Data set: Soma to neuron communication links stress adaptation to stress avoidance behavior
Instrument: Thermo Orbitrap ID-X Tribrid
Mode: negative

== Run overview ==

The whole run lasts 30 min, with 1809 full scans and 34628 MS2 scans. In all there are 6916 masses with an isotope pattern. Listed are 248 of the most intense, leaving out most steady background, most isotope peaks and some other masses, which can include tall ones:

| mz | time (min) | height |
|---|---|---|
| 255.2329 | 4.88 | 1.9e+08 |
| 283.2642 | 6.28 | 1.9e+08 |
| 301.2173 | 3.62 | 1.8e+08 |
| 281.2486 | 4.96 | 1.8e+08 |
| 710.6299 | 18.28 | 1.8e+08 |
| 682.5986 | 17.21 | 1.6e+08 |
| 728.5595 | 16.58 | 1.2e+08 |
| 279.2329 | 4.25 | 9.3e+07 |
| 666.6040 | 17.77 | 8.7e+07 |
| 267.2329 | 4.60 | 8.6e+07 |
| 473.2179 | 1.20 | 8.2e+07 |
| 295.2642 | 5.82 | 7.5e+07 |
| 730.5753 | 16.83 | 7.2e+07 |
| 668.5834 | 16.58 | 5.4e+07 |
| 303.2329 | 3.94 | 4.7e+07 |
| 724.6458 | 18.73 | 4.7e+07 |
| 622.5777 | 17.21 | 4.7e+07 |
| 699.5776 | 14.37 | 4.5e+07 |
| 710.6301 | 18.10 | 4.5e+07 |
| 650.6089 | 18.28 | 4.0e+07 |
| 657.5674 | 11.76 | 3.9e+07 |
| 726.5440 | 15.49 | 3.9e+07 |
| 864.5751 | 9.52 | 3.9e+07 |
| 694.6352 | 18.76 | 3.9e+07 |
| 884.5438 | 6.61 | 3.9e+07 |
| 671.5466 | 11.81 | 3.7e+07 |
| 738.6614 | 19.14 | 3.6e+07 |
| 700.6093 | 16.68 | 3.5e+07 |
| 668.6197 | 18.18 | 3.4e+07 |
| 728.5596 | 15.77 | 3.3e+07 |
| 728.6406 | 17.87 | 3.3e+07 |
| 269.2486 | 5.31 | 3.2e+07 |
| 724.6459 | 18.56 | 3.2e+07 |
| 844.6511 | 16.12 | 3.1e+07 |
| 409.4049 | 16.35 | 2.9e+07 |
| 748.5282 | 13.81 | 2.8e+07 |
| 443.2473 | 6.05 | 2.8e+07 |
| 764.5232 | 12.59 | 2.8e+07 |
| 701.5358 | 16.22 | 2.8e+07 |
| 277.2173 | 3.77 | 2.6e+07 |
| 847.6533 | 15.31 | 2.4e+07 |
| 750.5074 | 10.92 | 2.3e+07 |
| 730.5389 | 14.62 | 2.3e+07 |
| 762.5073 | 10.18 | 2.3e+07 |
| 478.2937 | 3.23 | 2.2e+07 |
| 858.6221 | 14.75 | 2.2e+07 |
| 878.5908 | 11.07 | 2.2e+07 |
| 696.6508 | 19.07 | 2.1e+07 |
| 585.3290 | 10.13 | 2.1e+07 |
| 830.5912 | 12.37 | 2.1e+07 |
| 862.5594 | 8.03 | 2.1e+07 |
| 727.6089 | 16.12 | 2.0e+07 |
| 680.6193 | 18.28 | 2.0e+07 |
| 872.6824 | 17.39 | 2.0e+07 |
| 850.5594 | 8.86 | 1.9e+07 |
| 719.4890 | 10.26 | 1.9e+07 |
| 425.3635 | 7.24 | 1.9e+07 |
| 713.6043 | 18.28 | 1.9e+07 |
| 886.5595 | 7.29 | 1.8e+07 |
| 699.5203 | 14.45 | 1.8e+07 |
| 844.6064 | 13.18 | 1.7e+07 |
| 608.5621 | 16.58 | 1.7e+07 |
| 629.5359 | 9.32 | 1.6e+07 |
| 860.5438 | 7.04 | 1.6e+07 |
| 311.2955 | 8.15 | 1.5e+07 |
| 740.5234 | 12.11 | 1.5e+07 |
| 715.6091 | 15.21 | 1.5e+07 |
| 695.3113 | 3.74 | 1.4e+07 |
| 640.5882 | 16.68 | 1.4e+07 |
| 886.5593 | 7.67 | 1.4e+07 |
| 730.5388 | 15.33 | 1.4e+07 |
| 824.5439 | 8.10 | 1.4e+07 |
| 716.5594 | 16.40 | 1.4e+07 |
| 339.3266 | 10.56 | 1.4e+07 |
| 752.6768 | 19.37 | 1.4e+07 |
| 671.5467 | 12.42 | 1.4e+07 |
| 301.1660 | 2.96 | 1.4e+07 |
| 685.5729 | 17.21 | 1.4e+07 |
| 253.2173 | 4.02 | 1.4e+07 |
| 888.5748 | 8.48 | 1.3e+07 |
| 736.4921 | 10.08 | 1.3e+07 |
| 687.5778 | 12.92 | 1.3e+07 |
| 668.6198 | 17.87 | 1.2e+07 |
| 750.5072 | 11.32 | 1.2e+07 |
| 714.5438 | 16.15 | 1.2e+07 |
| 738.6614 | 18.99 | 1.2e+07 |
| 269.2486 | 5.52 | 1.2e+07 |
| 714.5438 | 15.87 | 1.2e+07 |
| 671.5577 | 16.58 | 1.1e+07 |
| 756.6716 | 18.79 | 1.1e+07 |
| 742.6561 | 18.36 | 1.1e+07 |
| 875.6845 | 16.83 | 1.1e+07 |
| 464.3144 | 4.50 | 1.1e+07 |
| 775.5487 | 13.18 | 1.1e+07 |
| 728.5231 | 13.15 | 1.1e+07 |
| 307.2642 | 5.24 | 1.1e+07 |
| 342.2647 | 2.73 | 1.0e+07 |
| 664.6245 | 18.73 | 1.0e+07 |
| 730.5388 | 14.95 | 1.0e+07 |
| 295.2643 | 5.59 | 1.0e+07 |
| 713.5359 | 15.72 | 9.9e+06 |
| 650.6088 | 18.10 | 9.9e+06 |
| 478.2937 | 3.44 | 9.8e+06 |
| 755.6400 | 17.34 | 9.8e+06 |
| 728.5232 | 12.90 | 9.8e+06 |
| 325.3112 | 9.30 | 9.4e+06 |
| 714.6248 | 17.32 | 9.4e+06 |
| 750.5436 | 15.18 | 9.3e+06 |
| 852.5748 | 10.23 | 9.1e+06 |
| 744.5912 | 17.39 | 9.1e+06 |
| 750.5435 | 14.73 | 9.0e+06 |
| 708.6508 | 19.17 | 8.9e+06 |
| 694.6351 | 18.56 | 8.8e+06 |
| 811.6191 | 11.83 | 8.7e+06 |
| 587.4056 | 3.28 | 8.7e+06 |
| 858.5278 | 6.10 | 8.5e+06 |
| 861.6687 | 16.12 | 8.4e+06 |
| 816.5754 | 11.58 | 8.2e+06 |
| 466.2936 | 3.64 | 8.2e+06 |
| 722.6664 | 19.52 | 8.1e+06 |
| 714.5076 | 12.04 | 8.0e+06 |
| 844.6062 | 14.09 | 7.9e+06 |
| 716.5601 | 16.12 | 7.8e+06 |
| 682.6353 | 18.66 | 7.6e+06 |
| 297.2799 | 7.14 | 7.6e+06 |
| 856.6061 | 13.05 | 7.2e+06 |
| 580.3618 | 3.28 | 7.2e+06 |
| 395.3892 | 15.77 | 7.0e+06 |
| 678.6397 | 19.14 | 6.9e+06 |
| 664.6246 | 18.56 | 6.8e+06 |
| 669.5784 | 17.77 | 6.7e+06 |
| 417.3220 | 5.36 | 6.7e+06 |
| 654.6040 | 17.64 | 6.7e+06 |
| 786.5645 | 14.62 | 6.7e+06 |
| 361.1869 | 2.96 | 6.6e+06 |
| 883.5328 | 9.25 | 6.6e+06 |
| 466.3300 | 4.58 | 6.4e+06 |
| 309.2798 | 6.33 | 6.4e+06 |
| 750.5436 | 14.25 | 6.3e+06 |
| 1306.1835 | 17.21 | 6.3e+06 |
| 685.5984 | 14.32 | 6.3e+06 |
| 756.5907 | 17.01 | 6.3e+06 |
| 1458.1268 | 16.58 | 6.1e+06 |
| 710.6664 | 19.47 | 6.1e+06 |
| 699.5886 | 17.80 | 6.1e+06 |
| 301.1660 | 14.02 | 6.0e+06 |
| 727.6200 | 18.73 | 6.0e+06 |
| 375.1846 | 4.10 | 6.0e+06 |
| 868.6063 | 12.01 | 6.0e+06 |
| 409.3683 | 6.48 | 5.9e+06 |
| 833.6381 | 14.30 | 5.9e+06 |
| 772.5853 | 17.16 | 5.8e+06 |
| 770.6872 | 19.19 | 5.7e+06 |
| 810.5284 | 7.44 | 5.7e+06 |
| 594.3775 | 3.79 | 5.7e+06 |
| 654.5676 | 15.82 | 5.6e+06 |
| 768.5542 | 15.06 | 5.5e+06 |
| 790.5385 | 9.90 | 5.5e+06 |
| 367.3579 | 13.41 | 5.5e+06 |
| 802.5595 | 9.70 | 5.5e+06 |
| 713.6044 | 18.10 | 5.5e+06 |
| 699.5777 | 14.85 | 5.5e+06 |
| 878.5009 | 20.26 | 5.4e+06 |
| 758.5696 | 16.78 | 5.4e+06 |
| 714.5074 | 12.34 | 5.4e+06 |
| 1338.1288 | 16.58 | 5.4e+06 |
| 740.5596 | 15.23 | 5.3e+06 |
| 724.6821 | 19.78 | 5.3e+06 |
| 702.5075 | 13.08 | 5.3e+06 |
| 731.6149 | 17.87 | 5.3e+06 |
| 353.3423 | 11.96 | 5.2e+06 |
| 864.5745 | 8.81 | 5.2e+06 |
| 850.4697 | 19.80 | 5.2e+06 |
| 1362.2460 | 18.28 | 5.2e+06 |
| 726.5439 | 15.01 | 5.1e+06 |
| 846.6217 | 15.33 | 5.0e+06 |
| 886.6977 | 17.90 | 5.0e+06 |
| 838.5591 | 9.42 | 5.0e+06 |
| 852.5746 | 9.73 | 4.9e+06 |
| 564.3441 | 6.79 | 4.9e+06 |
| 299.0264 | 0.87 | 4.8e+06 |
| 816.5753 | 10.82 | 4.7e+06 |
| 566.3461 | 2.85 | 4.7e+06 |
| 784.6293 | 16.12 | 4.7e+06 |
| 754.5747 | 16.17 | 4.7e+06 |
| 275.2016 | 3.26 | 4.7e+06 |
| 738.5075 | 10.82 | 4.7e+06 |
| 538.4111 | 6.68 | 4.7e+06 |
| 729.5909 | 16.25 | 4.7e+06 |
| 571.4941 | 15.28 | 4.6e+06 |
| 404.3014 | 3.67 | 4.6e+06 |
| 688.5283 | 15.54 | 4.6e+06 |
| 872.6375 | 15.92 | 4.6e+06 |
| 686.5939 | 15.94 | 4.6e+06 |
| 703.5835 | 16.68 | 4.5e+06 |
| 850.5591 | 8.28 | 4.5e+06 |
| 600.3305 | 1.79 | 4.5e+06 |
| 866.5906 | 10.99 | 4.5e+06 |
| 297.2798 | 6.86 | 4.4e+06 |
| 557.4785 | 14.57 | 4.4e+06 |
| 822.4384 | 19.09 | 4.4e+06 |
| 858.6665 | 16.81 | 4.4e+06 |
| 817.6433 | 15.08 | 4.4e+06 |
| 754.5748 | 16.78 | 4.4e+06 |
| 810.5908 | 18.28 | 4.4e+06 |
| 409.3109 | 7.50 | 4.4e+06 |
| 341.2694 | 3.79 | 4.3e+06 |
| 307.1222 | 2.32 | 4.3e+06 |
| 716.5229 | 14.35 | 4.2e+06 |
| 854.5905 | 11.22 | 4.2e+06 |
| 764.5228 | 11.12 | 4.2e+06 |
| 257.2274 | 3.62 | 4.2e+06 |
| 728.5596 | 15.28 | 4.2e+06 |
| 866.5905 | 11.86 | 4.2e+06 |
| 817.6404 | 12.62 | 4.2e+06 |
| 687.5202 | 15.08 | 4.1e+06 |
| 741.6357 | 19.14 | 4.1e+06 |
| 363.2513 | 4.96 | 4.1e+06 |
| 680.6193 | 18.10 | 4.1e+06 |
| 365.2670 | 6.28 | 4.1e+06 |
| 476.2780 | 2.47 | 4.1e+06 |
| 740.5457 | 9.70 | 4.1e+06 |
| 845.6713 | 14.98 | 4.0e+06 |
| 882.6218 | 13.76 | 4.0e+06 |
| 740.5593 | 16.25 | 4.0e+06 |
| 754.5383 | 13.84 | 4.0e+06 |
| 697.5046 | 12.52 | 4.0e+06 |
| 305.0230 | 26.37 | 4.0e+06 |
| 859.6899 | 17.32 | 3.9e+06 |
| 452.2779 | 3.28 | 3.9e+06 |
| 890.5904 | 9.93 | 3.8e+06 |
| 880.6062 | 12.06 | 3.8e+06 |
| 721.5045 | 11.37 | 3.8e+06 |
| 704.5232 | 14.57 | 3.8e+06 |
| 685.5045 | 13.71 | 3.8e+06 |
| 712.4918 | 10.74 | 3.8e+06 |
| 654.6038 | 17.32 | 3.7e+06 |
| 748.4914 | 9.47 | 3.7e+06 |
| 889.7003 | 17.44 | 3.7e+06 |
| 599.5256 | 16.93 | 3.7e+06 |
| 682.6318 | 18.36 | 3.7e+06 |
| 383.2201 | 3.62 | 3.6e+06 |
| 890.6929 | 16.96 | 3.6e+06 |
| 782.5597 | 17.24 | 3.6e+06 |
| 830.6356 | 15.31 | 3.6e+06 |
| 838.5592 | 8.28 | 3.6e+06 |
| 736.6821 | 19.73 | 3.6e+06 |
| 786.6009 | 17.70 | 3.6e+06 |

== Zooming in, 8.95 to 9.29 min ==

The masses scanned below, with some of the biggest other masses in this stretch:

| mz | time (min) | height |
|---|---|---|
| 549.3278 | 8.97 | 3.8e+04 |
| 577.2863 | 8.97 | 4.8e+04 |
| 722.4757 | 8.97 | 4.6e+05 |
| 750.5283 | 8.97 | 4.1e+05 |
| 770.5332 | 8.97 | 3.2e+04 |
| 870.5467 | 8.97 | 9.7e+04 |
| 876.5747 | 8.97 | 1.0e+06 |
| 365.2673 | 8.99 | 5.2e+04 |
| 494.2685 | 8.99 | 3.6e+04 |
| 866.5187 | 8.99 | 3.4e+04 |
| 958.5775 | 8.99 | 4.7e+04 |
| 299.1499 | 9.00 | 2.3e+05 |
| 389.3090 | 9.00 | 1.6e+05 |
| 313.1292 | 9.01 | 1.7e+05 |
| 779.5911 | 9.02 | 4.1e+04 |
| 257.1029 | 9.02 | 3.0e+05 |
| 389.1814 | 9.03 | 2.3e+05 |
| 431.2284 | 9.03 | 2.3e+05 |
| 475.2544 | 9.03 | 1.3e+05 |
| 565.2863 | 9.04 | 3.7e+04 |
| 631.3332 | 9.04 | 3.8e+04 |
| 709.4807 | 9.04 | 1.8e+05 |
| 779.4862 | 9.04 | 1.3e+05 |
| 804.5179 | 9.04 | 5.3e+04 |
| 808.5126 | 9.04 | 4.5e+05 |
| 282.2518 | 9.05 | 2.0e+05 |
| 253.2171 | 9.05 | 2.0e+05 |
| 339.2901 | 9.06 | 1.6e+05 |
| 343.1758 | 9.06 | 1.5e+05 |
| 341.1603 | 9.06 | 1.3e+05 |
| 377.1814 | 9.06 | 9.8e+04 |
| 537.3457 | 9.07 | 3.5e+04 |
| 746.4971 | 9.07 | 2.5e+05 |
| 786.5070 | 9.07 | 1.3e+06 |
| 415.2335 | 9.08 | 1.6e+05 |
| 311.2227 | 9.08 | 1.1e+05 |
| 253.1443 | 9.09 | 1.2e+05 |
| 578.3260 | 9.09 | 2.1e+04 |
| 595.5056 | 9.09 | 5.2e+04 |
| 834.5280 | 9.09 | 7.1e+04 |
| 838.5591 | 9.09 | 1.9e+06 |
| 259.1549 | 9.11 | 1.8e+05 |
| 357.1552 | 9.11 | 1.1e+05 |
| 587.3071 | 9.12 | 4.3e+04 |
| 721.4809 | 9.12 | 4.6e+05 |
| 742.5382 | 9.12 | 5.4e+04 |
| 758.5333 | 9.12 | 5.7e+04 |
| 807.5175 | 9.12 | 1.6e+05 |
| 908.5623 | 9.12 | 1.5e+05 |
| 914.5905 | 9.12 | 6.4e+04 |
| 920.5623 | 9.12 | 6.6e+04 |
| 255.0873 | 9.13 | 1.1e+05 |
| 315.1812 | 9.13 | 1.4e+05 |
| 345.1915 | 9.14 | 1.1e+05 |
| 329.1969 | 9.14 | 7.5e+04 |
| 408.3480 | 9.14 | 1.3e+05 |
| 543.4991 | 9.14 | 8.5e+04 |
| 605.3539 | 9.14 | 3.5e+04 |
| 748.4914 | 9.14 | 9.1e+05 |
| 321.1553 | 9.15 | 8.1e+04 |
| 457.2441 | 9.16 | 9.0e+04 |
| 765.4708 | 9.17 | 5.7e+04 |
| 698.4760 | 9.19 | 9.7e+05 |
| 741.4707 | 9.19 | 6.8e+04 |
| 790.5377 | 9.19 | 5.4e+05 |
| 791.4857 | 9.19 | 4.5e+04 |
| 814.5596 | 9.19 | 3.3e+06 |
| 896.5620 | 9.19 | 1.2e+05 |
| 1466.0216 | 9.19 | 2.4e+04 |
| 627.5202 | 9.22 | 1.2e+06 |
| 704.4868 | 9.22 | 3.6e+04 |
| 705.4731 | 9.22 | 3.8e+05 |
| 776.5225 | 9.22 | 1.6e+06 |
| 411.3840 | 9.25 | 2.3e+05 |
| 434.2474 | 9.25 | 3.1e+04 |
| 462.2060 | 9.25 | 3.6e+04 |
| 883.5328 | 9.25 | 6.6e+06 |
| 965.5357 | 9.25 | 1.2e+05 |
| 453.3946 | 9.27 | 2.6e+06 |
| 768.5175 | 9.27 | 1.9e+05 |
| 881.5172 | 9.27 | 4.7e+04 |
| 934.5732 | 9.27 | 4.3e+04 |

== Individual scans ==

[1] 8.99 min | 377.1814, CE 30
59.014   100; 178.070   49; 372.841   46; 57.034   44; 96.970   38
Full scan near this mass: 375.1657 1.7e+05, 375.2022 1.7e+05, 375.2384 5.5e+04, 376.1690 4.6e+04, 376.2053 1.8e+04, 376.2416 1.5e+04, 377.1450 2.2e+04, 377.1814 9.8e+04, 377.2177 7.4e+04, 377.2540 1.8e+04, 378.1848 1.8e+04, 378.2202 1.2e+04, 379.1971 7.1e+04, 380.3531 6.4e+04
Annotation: Composition C17H29O9-; not identified further.

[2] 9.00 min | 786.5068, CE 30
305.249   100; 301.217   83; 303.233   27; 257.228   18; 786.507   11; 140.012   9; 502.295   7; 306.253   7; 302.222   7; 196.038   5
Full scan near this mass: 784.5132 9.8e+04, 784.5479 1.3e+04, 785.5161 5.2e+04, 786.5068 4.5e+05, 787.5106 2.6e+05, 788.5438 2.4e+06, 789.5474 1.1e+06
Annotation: Assigned product ions: 305.249 C20H33O2-, 301.217 C20H29O2-. Lipid: PE 20:3_20:5 (C45H74NO8P, [M-H]-).

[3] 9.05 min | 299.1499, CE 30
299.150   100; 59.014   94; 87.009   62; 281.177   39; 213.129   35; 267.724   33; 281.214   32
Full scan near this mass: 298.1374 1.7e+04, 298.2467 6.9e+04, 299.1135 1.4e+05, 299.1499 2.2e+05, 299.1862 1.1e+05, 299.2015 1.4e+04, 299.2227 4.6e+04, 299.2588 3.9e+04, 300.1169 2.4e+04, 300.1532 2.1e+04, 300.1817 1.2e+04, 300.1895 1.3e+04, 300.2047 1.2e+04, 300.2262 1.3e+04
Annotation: Best ion formula, uncertain: C15H23O6-. A better scan would help confirm this. The spectrum may be mixed.

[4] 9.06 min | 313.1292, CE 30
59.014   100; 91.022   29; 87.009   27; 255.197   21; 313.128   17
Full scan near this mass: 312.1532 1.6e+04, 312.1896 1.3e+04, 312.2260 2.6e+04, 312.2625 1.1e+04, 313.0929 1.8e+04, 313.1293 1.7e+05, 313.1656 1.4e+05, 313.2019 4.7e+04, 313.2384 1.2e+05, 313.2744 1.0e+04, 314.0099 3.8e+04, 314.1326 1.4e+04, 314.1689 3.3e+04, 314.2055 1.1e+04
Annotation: Best ion formula, uncertain: C15H21O7-. A better scan would help confirm this. The spectrum may be mixed.

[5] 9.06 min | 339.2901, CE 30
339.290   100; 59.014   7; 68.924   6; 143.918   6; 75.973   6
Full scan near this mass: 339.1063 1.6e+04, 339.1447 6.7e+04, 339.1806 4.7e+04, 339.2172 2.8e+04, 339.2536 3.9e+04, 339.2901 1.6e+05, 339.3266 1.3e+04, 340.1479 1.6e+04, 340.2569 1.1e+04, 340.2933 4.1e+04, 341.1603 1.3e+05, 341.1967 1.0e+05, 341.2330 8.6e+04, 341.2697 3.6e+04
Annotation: Best ion formula, uncertain: C21H39O3-. A better scan would help confirm this. The spectrum may be mixed.

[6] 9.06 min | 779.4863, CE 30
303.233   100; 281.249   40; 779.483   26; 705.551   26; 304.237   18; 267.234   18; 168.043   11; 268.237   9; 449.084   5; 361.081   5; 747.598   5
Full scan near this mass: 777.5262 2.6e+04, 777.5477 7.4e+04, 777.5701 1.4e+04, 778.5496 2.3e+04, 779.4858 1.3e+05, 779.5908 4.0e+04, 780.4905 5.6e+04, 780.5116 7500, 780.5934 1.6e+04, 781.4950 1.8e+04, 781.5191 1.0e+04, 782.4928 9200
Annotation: Best ion formula, uncertain: C43H72O10P-.

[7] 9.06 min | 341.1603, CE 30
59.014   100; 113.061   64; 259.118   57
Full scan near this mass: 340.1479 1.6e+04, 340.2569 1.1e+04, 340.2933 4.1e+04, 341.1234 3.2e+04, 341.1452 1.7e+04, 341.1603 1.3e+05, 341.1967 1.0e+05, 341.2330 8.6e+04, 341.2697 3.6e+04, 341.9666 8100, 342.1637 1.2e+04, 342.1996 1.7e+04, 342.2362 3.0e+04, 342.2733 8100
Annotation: Peaks explained: 259.118 C12H19O6-, 113.061 C6H9O2-, 59.014 C2H3O2-. Best ion formula, uncertain: C17H25O7-. The spectrum may be mixed.

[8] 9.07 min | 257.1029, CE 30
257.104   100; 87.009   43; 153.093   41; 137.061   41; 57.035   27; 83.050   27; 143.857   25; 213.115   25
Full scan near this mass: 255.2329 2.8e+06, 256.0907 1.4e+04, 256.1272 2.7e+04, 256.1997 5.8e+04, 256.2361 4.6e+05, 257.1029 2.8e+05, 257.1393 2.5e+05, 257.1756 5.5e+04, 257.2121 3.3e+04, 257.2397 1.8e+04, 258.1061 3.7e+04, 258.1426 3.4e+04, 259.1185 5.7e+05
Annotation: Composition C12H17O6-; not identified further.

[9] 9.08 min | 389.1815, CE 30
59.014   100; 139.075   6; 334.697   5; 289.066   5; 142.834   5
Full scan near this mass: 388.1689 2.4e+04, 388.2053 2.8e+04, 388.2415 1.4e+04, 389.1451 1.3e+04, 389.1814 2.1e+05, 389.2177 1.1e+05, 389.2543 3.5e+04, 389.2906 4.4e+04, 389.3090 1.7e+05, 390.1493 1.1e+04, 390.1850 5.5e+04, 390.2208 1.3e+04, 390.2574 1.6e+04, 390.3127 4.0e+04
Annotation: Best ion formula, uncertain: C18H29O9-. The spectrum may be mixed.

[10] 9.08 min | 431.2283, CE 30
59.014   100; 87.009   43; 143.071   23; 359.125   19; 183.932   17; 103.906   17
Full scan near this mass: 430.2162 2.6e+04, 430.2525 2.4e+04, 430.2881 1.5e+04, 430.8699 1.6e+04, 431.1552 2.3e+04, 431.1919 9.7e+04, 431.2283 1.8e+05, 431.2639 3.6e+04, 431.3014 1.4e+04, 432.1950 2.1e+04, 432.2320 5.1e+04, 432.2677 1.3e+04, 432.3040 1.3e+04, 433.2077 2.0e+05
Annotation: Best ion formula, uncertain: C21H35O9-. The spectrum may be mixed.

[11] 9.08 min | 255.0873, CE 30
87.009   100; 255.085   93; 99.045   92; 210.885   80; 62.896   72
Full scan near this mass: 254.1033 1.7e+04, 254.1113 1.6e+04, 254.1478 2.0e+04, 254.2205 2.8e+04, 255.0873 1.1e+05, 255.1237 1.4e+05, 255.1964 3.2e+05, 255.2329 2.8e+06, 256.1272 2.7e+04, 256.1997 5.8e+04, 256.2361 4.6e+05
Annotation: Composition C12H15O6-; not identified further.

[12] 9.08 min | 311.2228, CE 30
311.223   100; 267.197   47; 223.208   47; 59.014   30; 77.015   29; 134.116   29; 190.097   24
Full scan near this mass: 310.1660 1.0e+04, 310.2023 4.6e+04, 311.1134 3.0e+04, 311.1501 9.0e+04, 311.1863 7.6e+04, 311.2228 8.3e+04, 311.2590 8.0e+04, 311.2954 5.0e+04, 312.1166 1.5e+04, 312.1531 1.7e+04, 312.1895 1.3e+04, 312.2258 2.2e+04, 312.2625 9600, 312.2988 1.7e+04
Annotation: Composition C18H31O4-; not identified further. The spectrum may be mixed.

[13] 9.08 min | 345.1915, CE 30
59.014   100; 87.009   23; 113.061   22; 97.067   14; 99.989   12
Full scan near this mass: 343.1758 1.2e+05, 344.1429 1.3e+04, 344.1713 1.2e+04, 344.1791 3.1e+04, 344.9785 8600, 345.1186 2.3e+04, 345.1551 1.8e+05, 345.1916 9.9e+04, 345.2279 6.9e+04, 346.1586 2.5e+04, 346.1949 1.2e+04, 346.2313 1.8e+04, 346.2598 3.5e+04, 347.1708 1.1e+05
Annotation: Composition C17H29O7-; not identified further.

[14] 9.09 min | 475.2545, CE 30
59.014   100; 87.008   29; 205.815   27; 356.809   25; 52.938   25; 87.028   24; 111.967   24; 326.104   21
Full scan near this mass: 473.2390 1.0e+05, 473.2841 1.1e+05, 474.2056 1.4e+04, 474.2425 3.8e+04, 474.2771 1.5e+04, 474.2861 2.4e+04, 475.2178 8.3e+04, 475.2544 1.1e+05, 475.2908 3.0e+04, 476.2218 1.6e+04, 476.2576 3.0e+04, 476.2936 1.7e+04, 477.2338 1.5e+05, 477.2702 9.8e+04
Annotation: Composition C23H39O10-; not identified further. A better scan would help confirm this. The spectrum may be mixed.

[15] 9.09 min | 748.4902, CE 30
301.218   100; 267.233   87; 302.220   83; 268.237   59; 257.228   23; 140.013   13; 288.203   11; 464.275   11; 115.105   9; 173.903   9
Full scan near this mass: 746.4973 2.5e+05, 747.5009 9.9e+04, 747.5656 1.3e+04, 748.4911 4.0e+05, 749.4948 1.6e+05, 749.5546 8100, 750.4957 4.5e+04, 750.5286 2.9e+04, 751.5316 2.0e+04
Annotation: Lipid: PE 17:1_20:5 (C42H72NO8P, [M-H]-).

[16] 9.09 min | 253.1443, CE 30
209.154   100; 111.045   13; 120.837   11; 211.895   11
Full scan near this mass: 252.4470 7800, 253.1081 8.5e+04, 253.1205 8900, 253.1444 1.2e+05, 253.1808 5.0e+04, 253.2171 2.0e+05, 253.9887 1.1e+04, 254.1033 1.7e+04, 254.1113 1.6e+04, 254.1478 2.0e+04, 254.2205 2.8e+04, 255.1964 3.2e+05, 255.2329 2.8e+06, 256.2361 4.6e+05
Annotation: Losses from the precursor: CO2 to 209.154. Assigned ions: 209.154 C13H21O2-, 111.045 C6H7O2-. C14H21O4-; most likely C14H22O4 as [M-H]-. No structure assigned. The spectrum may be mixed.
Candidates for C14H22O4 [M-H]-, with the chance of each: C=C1C(=O)OC(CCCCCCCC)C1C(=O)O, p=0.26; 4-methyl-2-octyl-5-oxo-2H-furan-3-carboxylic acid, CCCCCCCCC1OC(=O)C(C)=C1C(=O)O, p=0.05; something else, p=0.69

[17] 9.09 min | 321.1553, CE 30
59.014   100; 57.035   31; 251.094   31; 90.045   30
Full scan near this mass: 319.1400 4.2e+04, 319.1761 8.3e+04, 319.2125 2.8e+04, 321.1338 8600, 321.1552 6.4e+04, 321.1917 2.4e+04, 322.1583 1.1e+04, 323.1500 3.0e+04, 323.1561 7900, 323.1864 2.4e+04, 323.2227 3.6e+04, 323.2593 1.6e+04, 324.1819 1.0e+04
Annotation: Peaks explained: 59.014 C2H3O2-, 57.035 C3H5O-. Composition C14H25O8-; not identified further.

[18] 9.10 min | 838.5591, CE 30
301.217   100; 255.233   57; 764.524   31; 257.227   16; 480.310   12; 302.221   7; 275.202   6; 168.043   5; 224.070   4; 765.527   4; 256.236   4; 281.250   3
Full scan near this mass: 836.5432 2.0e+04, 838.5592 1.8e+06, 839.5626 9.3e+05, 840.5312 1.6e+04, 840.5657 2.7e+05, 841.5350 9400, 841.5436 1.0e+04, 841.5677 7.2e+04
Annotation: Assigned product ions: 301.217 C20H29O2-, 255.233 C16H31O2-. Lipid: PC 16:0_20:5 (C44H78NO8P, [M+CH3COO]-).

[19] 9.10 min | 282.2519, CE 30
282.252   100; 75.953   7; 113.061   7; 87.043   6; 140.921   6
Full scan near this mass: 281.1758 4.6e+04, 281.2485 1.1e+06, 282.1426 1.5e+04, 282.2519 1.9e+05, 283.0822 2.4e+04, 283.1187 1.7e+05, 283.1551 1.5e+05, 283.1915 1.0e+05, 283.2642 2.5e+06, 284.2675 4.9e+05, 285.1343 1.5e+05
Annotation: Best ion formula, uncertain: C18H33O2-. The selected precursor is its M+1 isotope peak.

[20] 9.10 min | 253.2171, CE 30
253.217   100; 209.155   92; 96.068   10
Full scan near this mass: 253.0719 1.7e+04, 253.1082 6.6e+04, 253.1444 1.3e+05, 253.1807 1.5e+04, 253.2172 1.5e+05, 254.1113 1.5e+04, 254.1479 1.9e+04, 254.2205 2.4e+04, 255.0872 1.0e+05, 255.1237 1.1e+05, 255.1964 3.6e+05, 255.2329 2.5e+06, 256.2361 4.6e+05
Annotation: Composition C16H29O2-; not identified further. A better scan would help confirm this. The spectrum may be mixed.

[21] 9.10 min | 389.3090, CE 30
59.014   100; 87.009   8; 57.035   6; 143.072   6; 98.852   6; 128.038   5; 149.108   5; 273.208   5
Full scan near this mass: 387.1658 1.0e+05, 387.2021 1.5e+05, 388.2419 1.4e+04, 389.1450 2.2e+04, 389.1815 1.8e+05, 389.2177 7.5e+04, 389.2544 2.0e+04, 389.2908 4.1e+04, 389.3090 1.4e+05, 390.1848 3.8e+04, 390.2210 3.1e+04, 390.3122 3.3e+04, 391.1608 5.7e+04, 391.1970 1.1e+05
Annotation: Formula candidates: C22H45O3S- 0.34. The spectrum may be mixed.

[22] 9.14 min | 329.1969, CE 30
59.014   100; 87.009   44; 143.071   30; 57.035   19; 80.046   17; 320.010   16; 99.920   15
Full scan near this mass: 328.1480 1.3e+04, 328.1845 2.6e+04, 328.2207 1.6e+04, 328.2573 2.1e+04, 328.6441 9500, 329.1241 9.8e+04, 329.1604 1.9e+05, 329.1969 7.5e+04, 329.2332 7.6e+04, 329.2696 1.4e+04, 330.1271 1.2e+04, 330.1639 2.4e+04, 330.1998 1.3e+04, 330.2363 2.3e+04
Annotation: Assigned product ions: 87.009 C3H3O3-, 59.014 C2H3O2-. Best ion formula, uncertain: C17H29O6-. The spectrum may be mixed.

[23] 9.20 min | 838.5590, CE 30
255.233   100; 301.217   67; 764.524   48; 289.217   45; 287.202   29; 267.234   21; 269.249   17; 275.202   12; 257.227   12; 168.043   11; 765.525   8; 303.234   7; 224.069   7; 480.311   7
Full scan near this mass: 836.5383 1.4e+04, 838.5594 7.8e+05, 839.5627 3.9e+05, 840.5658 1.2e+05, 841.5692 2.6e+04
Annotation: Assigned ions: 764.524 C43H75NO8P-, 301.217 C20H29O2-, 289.217 C19H29O2-, 255.233 C16H31O2-. phosphatidylcholine; PC 16:0_20:5; C44H78NO8P; [M+CH3COO]-.

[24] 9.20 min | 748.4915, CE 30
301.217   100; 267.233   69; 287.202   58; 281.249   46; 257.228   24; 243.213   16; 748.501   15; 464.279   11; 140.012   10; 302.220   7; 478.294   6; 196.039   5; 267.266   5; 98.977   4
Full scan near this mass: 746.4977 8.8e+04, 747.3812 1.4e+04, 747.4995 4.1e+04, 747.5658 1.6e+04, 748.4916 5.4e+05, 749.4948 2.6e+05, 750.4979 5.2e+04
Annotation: PE 37:6, C42H72NO8P, [M-H]-; phosphatidylethanolamine by its class-specific fragments.

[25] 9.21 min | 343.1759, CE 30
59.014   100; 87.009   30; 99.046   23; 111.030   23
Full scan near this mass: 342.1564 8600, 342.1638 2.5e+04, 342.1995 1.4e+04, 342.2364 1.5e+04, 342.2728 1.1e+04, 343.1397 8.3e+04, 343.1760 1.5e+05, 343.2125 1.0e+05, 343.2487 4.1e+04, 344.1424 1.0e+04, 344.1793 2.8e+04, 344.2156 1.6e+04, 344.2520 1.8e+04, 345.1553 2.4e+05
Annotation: Assigned product ions: 111.030 C2H7O5-, 99.046 C5H7O2-, 87.009 C3H3O3-, 59.014 C2H3O2-. Composition C17H27O7-; not identified further.

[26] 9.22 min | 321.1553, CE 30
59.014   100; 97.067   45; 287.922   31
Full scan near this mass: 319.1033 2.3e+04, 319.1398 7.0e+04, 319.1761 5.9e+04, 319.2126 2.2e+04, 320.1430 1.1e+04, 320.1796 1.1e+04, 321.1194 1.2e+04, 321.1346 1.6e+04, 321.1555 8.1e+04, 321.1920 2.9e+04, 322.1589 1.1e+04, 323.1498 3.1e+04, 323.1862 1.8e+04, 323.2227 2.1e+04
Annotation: Composition C14H25O8-; not identified further.

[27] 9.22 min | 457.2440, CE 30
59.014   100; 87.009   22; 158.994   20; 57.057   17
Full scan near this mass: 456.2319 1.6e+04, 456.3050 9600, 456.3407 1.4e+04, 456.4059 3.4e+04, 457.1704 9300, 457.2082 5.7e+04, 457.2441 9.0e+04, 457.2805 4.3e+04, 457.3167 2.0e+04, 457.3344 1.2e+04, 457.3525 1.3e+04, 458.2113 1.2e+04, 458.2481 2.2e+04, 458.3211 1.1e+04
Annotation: Composition C23H37O9-; not identified further.

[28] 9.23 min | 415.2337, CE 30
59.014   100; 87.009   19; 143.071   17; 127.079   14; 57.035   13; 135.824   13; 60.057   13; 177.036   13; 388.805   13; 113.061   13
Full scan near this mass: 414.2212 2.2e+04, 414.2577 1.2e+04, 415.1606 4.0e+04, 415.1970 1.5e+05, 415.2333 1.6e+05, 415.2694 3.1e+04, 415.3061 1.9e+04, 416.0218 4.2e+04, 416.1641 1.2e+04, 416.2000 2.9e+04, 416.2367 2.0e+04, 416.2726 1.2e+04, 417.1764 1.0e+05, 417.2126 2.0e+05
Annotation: Composition C21H35O8-; not identified further.

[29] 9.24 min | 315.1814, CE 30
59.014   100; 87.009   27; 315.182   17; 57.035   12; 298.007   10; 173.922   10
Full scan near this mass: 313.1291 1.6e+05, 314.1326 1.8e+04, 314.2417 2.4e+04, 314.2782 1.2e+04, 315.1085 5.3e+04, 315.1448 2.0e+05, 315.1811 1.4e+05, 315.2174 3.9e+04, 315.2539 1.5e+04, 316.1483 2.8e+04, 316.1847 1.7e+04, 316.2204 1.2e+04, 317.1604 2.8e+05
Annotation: Fragments: 87.009 C3H3O3-, 59.014 C2H3O2-, 57.035 C3H5O-. Composition C16H27O6-; not identified further.

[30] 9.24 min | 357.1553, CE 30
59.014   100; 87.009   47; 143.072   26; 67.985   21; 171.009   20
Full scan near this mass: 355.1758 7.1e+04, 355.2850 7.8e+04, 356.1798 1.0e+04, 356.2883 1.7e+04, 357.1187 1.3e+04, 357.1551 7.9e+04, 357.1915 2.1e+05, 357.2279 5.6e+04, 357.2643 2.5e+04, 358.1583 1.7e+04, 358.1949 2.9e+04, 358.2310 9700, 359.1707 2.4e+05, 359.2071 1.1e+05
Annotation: Composition C17H25O8-; not identified further.

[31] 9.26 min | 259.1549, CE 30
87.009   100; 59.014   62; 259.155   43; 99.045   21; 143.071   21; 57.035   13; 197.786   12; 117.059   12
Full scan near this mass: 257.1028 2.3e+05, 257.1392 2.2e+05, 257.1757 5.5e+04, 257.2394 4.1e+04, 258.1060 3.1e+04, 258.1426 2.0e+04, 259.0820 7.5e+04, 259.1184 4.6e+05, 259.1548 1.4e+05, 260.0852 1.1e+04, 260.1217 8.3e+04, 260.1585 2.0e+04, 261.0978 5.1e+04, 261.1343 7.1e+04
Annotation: Fragment formulas: 99.045 C5H7O2-, 87.009 C3H3O3-, 59.014 C2H3O2-. Composition C13H23O5-; not identified further.

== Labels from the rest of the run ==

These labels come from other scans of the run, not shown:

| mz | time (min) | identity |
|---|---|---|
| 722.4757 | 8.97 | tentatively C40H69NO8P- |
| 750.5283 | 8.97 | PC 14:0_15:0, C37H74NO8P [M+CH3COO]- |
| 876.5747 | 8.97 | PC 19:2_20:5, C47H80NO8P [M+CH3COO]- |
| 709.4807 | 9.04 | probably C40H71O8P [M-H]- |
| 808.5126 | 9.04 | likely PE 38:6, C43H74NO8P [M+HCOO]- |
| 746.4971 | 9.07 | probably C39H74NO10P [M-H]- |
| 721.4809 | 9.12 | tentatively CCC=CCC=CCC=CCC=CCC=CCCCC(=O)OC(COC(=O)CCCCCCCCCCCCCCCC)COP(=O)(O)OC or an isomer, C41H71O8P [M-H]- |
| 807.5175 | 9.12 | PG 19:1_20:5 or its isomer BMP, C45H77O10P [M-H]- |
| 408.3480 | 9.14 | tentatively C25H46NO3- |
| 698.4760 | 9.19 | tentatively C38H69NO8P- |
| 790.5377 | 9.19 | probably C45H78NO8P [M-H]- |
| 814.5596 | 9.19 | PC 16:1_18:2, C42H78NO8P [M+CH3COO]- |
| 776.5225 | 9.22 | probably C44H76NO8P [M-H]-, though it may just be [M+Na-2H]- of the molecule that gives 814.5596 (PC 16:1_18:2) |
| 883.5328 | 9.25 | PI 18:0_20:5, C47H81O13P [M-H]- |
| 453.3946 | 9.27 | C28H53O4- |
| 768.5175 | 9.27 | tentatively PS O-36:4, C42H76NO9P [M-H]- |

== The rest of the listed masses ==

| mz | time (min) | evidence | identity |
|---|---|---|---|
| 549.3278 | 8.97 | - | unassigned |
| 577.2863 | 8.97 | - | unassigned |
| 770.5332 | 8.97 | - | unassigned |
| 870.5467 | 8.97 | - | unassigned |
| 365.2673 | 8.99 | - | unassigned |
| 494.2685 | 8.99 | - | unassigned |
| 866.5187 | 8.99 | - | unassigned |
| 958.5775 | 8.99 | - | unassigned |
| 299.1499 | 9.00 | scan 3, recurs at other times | tentatively C15H23O6- (the spectrum may be mixed) (perhaps background, or a peak's tail) |
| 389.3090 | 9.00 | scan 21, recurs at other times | unassigned (perhaps background, or a peak's tail) |
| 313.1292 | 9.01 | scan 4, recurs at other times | tentatively C15H21O7- (the spectrum may be mixed) (perhaps background, or a peak's tail) |
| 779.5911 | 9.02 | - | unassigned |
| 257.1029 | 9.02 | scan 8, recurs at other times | C12H17O6- (perhaps background, or a peak's tail) |
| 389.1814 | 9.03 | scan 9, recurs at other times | tentatively C18H29O9- (the spectrum may be mixed) (perhaps background, or a peak's tail) |
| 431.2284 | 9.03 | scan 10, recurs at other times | tentatively C21H35O9- (the spectrum may be mixed) (perhaps background, or a peak's tail) |
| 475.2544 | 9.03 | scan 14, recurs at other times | probably C23H39O10- (the spectrum may be mixed) (perhaps background, or a peak's tail) |
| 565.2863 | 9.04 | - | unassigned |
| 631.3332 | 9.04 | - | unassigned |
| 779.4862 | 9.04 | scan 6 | tentatively C43H72O10P- |
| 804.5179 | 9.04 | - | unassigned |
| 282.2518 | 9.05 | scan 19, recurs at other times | perhaps an isotope peak of C18H33O2- (perhaps background, or a peak's tail) |
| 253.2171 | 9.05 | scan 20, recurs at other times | probably C16H29O2- (the spectrum may be mixed) (perhaps background, or a peak's tail) |
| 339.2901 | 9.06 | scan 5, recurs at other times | tentatively C21H39O3- (the spectrum may be mixed) (perhaps background, or a peak's tail) |
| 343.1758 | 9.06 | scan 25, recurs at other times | C17H27O7- (perhaps background, or a peak's tail) |
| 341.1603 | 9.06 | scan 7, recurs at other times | tentatively C17H25O7- (the spectrum may be mixed) (perhaps background, or a peak's tail) |
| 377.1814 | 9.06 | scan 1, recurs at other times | C17H29O9- (perhaps background, or a peak's tail) |
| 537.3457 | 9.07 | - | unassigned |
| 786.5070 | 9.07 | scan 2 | PE 20:3_20:5, C45H74NO8P [M-H]- |
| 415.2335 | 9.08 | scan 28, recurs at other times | C21H35O8- (perhaps background, or a peak's tail) |
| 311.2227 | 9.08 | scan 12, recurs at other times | probably C18H31O4- (the spectrum may be mixed) (perhaps background, or a peak's tail) |
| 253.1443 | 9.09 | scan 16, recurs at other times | probably C14H22O4 [M-H]- (the spectrum may be mixed) (perhaps background, or a peak's tail) |
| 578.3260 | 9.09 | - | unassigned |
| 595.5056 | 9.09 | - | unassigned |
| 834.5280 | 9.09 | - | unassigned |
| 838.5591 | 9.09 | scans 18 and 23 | PC 16:0_20:5, C44H78NO8P [M+CH3COO]- |
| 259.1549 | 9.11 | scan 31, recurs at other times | C13H23O5- (perhaps background, or a peak's tail) |
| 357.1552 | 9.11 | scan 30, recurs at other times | C17H25O8- (perhaps background, or a peak's tail) |
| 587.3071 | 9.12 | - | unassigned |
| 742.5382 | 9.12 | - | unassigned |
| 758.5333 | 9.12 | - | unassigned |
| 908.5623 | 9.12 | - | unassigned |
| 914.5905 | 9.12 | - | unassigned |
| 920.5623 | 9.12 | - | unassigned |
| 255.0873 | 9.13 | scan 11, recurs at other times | C12H15O6- (perhaps background, or a peak's tail) |
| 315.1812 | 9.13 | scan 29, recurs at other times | C16H27O6- (perhaps background, or a peak's tail) |
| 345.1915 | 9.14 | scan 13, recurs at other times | C17H29O7- (perhaps background, or a peak's tail) |
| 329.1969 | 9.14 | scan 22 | tentatively C17H29O6- (the spectrum may be mixed) |
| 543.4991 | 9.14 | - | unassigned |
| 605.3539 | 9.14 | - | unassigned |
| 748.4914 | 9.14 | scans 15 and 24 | PE 17:1_20:5, C42H72NO8P [M-H]- |
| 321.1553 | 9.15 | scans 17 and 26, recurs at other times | C14H25O8- (perhaps background, or a peak's tail) |
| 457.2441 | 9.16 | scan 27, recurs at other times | C23H37O9- (perhaps background, or a peak's tail) |
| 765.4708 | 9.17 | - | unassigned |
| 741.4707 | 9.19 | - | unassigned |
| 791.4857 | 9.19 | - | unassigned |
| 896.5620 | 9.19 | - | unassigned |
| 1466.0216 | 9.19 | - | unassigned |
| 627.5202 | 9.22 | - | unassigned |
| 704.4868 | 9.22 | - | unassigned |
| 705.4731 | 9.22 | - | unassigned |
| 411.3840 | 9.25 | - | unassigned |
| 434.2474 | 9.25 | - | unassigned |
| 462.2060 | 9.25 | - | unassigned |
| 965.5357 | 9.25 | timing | probably [M-H+CH3COONa]- of the molecule that gives 883.5328 (PI 18:0_20:5) |
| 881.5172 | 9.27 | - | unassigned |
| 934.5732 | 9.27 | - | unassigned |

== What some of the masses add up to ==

- At 9.25 min, 2 masses probably come from one molecule, PI 18:0_20:5 (C47H81O13P): 883.5328 [M-H]- and 965.5357 [M-H+CH3COONa]-.